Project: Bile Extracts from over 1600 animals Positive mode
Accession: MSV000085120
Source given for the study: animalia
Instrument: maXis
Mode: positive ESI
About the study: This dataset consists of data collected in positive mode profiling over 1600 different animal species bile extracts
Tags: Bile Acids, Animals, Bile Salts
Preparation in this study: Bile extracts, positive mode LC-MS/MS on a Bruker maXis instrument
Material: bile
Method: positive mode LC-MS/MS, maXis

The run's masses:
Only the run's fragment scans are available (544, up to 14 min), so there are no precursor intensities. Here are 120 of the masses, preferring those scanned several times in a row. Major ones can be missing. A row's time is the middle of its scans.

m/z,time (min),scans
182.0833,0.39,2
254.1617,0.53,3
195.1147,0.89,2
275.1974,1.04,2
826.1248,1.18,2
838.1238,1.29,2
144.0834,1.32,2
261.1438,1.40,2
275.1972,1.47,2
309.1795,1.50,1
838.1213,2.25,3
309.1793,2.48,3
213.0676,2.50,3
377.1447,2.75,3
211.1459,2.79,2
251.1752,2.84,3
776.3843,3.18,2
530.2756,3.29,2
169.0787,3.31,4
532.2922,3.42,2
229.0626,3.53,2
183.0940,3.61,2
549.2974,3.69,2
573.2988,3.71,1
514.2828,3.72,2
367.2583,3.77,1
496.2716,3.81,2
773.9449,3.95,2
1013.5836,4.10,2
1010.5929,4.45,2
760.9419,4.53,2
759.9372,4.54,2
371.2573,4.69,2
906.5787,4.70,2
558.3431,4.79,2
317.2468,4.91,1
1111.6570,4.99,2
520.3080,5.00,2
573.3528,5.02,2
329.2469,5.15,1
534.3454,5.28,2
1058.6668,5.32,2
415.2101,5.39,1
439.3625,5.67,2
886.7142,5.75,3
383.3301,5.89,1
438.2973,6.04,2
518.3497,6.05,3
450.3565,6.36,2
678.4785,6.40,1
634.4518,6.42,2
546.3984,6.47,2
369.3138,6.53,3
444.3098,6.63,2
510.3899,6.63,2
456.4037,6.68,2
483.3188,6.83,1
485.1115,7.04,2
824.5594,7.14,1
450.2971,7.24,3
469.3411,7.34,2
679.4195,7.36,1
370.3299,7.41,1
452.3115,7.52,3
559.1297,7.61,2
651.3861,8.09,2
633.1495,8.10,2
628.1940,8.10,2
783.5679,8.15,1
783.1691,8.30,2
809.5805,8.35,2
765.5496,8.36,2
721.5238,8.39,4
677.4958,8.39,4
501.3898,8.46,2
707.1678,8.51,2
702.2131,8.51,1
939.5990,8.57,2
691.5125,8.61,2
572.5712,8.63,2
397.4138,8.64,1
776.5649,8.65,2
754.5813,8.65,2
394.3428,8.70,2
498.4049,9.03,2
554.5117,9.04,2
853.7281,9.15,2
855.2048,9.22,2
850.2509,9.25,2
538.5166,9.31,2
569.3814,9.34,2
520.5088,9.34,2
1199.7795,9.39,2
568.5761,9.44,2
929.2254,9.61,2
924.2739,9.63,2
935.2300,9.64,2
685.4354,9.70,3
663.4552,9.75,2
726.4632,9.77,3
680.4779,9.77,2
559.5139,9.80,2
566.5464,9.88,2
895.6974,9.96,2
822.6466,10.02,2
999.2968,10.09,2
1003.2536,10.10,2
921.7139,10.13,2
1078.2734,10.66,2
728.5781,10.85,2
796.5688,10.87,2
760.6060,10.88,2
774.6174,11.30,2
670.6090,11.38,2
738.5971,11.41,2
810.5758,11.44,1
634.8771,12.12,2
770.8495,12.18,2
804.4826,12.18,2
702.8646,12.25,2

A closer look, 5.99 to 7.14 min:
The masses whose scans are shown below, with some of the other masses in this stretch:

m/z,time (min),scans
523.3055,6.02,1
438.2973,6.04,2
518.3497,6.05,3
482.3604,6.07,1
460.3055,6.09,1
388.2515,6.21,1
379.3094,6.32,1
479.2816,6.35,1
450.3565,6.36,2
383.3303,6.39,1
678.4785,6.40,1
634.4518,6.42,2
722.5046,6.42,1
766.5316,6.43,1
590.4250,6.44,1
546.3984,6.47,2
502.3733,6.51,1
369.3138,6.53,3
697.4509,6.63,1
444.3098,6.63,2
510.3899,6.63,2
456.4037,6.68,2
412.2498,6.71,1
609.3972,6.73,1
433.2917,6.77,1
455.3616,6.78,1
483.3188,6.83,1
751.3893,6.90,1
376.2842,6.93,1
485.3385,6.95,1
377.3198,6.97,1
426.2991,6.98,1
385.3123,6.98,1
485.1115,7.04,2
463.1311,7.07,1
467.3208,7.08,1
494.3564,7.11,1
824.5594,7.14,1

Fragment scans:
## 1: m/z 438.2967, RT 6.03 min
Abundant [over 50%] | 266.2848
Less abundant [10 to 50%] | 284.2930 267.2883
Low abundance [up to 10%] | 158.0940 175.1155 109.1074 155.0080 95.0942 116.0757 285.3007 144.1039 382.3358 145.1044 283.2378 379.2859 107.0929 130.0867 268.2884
A weak lead: LPE O-16:1, C21H44NO6P, [M+H]+. Confidence 0.59.
Annotated peaks: 130.0867 C6H12NO2+; 144.1039 C7H14NO2+; 266.2848 C18H36N+; 284.2930 C18H38NO+

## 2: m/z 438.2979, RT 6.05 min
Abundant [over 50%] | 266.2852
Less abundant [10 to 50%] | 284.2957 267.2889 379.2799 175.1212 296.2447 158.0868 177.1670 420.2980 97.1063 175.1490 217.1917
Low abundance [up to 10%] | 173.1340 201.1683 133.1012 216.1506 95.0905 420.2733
A weak lead: LPE O-16:1, C21H44NO6P, [M+H]+. This scan alone may not settle the call. Confidence 0.56.
Annotated peaks: 133.1012 C10H13+; 173.1340 C13H17+; 175.1490 C13H19+; 266.2852 C18H36N+; 284.2957 C18H38NO+

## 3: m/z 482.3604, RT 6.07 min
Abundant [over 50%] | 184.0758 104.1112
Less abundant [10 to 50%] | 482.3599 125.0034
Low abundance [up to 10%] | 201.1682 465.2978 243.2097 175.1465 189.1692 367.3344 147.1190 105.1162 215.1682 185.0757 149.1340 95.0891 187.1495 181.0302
Ion formula C24H53NO6P+; adduct and structure open.

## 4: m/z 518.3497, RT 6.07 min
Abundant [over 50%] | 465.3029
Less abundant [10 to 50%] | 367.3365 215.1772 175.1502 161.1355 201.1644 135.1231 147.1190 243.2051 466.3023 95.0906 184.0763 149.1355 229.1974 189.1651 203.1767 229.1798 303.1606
Ion formula C27H52NO6S+; adduct and structure open. Confidence 0.95. Likely class: Steroids and steroid derivatives. This scan alone may not settle the call.
Annotated peaks: 161.1355 C9H21S+; 184.0763 C12H10NO+; 189.1651 C14H21+; 201.1644 C15H21+; 229.1798 C13H25O3+; 303.1606 C15H27O4S+; 367.3365 C24H47S+; 465.3029 C27H45O4S+ (loss of 2 H2O + NH3); 466.3023 C26H44NO4S+

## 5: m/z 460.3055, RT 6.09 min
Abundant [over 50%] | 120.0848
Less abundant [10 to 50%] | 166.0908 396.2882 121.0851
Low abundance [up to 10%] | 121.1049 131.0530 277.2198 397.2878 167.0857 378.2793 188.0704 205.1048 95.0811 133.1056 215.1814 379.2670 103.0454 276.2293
Ion formula probably C27H42NO5+. Some main peaks are unassigned, so the spectrum may be mixed.

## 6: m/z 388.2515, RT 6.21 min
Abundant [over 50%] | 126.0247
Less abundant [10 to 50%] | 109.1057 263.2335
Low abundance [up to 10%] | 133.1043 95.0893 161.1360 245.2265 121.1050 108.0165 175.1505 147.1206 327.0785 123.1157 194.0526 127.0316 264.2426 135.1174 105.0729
Ion formula C20H38NO4S+; adduct and structure open. This scan alone may not settle the call. Some main peaks are unassigned, so the spectrum may be mixed.

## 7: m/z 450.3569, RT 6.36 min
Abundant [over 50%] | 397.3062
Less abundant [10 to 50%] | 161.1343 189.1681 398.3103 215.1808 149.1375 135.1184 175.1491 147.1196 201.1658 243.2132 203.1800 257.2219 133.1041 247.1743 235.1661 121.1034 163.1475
Ion C27H48NO4+, likely [M+NH4]+ of C27H44O4; structure open.

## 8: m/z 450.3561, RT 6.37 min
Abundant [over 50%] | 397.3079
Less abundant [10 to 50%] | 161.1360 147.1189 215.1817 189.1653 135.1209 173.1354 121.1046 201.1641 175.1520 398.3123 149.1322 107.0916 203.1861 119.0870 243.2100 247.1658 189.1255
Ion C27H48NO4+, likely [M+NH4]+ of C27H44O4; structure open. Confidence 0.72. Likely class: Steroids and steroid derivatives.
Ranked candidates for C27H44O4 [M+NH4]+: 3alpha,7beta-dihydroxy-5beta-cholest-24-en-26-oic acid, CC(=CCCC(C)C1CCC2C3C(O)CC4CC(O)CCC4(C)C3CCC12C)C(=O)O (0.23); CC(=CCCC(C)C1CCC2C3CC(O)C4CC(O)CCC4(C)C3CCC12C)C(=O)O (0.05); other (0.72)
Annotated peaks: 119.0870 C9H11+; 147.1189 C11H15+; 149.1322 C11H17+; 189.1653 C14H21+; 201.1641 C15H21+; 215.1817 C16H23+; 243.2100 C18H27+; 397.3079 C27H41O2+ (loss of 2 H2O + NH3)

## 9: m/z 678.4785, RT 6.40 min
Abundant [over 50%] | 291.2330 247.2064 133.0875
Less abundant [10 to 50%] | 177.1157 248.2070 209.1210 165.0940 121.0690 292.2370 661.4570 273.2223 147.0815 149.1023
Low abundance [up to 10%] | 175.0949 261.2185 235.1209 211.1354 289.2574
Ion formula probably C35H68NO11+. Confidence 0.78.
Annotated peaks: 133.0875 C6H13O3+; 147.0815 C10H11O+; 175.0949 C8H15O4+; 211.1354 C12H19O3+; 247.2064 C17H27O+; 273.2223 C19H29O+; 291.2330 C19H31O2+; 661.4570 C35H65O11+ (loss of NH3)

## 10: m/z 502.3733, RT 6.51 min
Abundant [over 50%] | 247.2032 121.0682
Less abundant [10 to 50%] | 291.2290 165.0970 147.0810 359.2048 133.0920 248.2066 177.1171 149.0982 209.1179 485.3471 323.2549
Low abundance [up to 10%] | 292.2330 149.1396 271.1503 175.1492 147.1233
Ion formula probably C27H52NO7+. Another ion of the same compound would help confirm this.

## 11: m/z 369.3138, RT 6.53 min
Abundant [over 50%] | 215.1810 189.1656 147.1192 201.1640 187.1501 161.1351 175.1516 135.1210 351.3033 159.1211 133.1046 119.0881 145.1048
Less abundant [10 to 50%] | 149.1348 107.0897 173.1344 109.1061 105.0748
Ion formula C26H41O+; adduct and structure open. This scan alone may not settle the call.

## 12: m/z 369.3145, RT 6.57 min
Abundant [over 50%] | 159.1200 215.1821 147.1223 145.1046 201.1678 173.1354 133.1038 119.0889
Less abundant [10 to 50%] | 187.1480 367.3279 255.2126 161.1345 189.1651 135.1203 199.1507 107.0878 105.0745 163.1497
Ion formula C26H41O+; adduct and structure open. This scan alone may not settle the call. Some main peaks are unassigned, so the spectrum may be mixed.

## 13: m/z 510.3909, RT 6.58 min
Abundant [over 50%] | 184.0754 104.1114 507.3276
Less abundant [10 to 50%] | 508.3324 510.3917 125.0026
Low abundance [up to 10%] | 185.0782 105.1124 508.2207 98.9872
Ion formula C26H57NO6P+; adduct and structure open. Some main peaks are unassigned, so the spectrum may be mixed.

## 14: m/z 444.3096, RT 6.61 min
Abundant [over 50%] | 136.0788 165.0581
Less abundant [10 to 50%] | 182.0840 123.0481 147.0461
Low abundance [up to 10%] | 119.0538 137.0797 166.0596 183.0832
Ion formula C27H42NO4+; adduct and structure open. This scan alone may not settle the call. Some main peaks are unassigned, so the spectrum may be mixed.

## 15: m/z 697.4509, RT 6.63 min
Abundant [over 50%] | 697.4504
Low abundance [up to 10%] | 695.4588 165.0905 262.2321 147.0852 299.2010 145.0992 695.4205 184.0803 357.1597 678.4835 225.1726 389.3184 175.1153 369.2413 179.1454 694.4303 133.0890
Ion formula probably C36H66NaO11+. Another ion of the same compound would help confirm this.

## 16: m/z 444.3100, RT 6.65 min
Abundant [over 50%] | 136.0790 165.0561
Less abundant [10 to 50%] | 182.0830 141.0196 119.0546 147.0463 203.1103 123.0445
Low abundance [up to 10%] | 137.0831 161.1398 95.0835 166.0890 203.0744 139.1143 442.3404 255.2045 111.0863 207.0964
Ion formula C27H42NO4+; adduct and structure open. Confidence 0.98. Likely class: Carboxylic acids and derivatives.
Annotated peaks: 123.0445 C7H7O2+; 141.0196 C6H5O4+; 147.0463 C9H7O2+; 165.0561 C9H9O3+; 182.0830 C9H12NO3+

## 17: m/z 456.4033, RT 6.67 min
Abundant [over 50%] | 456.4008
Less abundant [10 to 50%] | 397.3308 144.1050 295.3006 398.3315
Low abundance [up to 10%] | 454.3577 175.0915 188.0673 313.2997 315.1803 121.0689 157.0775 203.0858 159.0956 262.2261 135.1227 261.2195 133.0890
Ion formula C27H54NO4+; adduct and structure open.

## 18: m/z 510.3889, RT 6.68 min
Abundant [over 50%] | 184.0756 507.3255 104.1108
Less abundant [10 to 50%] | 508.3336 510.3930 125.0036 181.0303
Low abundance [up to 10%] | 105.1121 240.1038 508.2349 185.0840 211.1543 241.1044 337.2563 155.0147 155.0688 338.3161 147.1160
Ion formula C26H57NO6P+; adduct and structure open.

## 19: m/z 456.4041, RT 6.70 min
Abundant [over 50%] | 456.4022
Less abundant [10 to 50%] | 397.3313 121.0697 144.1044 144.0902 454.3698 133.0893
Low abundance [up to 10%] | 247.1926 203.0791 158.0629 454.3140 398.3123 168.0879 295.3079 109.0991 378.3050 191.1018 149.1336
Ion formula probably C27H54NO4+.

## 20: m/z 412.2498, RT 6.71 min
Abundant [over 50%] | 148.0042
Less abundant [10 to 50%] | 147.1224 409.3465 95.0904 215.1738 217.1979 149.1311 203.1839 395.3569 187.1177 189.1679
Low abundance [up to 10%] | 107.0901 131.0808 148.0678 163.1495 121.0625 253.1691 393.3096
A weak lead: FA 18:1 amide of taurine, C20H39NO4S, [M+Na]+. Confidence 0.56.
Annotated peaks: 121.0625 C6H10NaO+; 147.1224 C8H19S+; 163.1495 C12H19+; 187.1177 C10H19OS+; 189.1679 C11H25S+; 203.1839 C12H27S+

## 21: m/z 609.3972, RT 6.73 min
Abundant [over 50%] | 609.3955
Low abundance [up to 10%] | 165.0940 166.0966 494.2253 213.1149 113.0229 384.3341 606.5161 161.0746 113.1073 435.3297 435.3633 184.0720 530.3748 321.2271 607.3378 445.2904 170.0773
Ion formula probably C34H57O9+. This scan alone may not settle the call.

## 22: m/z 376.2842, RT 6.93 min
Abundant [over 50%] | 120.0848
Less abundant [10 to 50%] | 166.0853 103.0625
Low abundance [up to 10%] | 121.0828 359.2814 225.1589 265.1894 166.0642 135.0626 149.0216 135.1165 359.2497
Ion formula C23H38NO3+; adduct and structure open. Some main peaks are unassigned, so the spectrum may be mixed.

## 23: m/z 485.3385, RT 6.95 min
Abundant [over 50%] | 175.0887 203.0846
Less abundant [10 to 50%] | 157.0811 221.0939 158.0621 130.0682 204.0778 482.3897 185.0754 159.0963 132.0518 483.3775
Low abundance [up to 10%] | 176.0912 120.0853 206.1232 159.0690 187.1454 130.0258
Ion formula probably C29H45N2O4+. Confidence 0.50.
Annotated peaks: 158.0621 C10H8NO+; 175.0887 C10H11N2O+; 187.1454 C9H19N2O2+; 203.0846 C16H11+; 221.0939 C11H13N2O3+

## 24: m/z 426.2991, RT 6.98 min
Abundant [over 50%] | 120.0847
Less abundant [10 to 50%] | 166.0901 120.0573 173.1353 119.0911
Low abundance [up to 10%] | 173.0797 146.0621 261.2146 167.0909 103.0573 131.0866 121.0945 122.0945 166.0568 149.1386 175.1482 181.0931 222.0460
Ion formula C27H40NO3+; adduct and structure open. Some main peaks are unassigned, so the spectrum may be mixed.

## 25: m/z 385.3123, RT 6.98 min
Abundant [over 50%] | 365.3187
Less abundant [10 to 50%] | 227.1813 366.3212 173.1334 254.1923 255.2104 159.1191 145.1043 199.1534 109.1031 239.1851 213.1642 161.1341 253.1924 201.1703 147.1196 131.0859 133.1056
Small ions: 109.1031 C8H13+.

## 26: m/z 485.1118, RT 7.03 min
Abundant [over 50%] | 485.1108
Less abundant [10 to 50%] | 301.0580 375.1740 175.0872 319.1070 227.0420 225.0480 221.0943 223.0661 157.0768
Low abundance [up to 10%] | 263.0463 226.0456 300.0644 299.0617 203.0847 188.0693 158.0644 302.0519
Ion formula probably C23H21F3N2NaO3S+. Another ion of the same compound would help confirm this. Confidence 0.85.

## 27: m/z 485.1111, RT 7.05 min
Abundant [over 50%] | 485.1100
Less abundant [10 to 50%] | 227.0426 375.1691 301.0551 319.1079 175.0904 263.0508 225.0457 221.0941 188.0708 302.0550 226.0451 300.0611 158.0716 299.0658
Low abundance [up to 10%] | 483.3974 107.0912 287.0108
Ion formula probably C23H21F3N2NaO3S+. Another ion of the same compound would help confirm this. Confidence 0.90.

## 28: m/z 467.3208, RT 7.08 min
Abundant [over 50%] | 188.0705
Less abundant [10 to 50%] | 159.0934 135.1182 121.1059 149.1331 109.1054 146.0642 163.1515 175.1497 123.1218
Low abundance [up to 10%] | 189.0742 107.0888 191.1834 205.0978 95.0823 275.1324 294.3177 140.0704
A weak lead: FA 18:2 amide of tryptophan, C29H42N2O3, [M+H]+. This scan alone may not settle the call. Confidence 0.54.
Annotated peaks: 135.1182 C10H15+; 140.0704 C7H10NO2+; 149.1331 C11H17+; 159.0934 C10H11N2+; 175.1497 C13H19+; 188.0705 C11H10NO2+; 205.0978 C11H13N2O2+

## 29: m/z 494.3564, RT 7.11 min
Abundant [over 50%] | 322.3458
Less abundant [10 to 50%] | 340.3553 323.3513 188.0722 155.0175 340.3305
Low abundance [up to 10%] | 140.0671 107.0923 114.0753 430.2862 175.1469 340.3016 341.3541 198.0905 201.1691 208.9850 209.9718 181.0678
Ion C25H53NO6P+, likely [M+H]+ of C25H52NO6P; structure open. This scan alone may not settle the call. Confidence 0.87.
Annotated peaks: 175.1469 C13H19+; 322.3458 C22H44N+; 340.3016 C24H38N+; 340.3553 C22H46NO+

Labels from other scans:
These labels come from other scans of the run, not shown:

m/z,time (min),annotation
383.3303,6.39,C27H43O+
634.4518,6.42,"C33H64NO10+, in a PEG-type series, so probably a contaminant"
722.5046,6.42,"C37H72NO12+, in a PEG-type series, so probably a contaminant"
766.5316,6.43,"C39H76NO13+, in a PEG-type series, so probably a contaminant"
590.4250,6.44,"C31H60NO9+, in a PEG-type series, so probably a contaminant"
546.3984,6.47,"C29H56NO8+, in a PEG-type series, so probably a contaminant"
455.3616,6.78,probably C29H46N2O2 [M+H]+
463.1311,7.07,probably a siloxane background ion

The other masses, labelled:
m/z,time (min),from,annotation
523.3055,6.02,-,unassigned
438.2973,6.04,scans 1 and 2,"tentatively LPE O-16:1, C21H44NO6P [M+H]+"
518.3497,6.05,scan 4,probably C27H52NO6S+
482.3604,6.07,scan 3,probably C24H53NO6P+
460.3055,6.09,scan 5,tentatively C27H42NO5+ (the spectrum may be mixed)
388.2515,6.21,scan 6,probably C20H38NO4S+ (the spectrum may be mixed)
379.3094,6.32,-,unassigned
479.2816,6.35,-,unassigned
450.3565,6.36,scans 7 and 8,probably C27H44O4 [M+NH4]+
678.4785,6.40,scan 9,"tentatively C35H68NO11+, in a PEG-type series, so probably a contaminant"
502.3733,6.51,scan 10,"tentatively C27H52NO7+, in a PEG-type series, so probably a contaminant"
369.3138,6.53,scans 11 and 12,probably C26H41O+
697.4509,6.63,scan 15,tentatively C36H66NaO11+
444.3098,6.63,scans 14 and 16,probably C27H42NO4+ (the spectrum may be mixed)
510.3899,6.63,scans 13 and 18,probably C26H57NO6P+ (the spectrum may be mixed)
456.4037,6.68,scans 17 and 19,probably C27H54NO4+
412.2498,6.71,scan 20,"tentatively FA 18:1 amide of taurine, C20H39NO4S [M+Na]+"
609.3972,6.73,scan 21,tentatively C34H57O9+
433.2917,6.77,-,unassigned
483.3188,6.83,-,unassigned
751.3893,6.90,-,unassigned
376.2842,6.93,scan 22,probably C23H38NO3+ (the spectrum may be mixed)
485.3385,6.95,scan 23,tentatively C29H45N2O4+
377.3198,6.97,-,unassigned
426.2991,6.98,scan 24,probably C27H40NO3+ (the spectrum may be mixed)
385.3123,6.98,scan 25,unassigned
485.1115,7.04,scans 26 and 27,tentatively C23H21F3N2NaO3S+
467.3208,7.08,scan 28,"tentatively FA 18:2 amide of tryptophan, C29H42N2O3 [M+H]+"
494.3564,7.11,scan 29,probably C25H52NO6P [M+H]+
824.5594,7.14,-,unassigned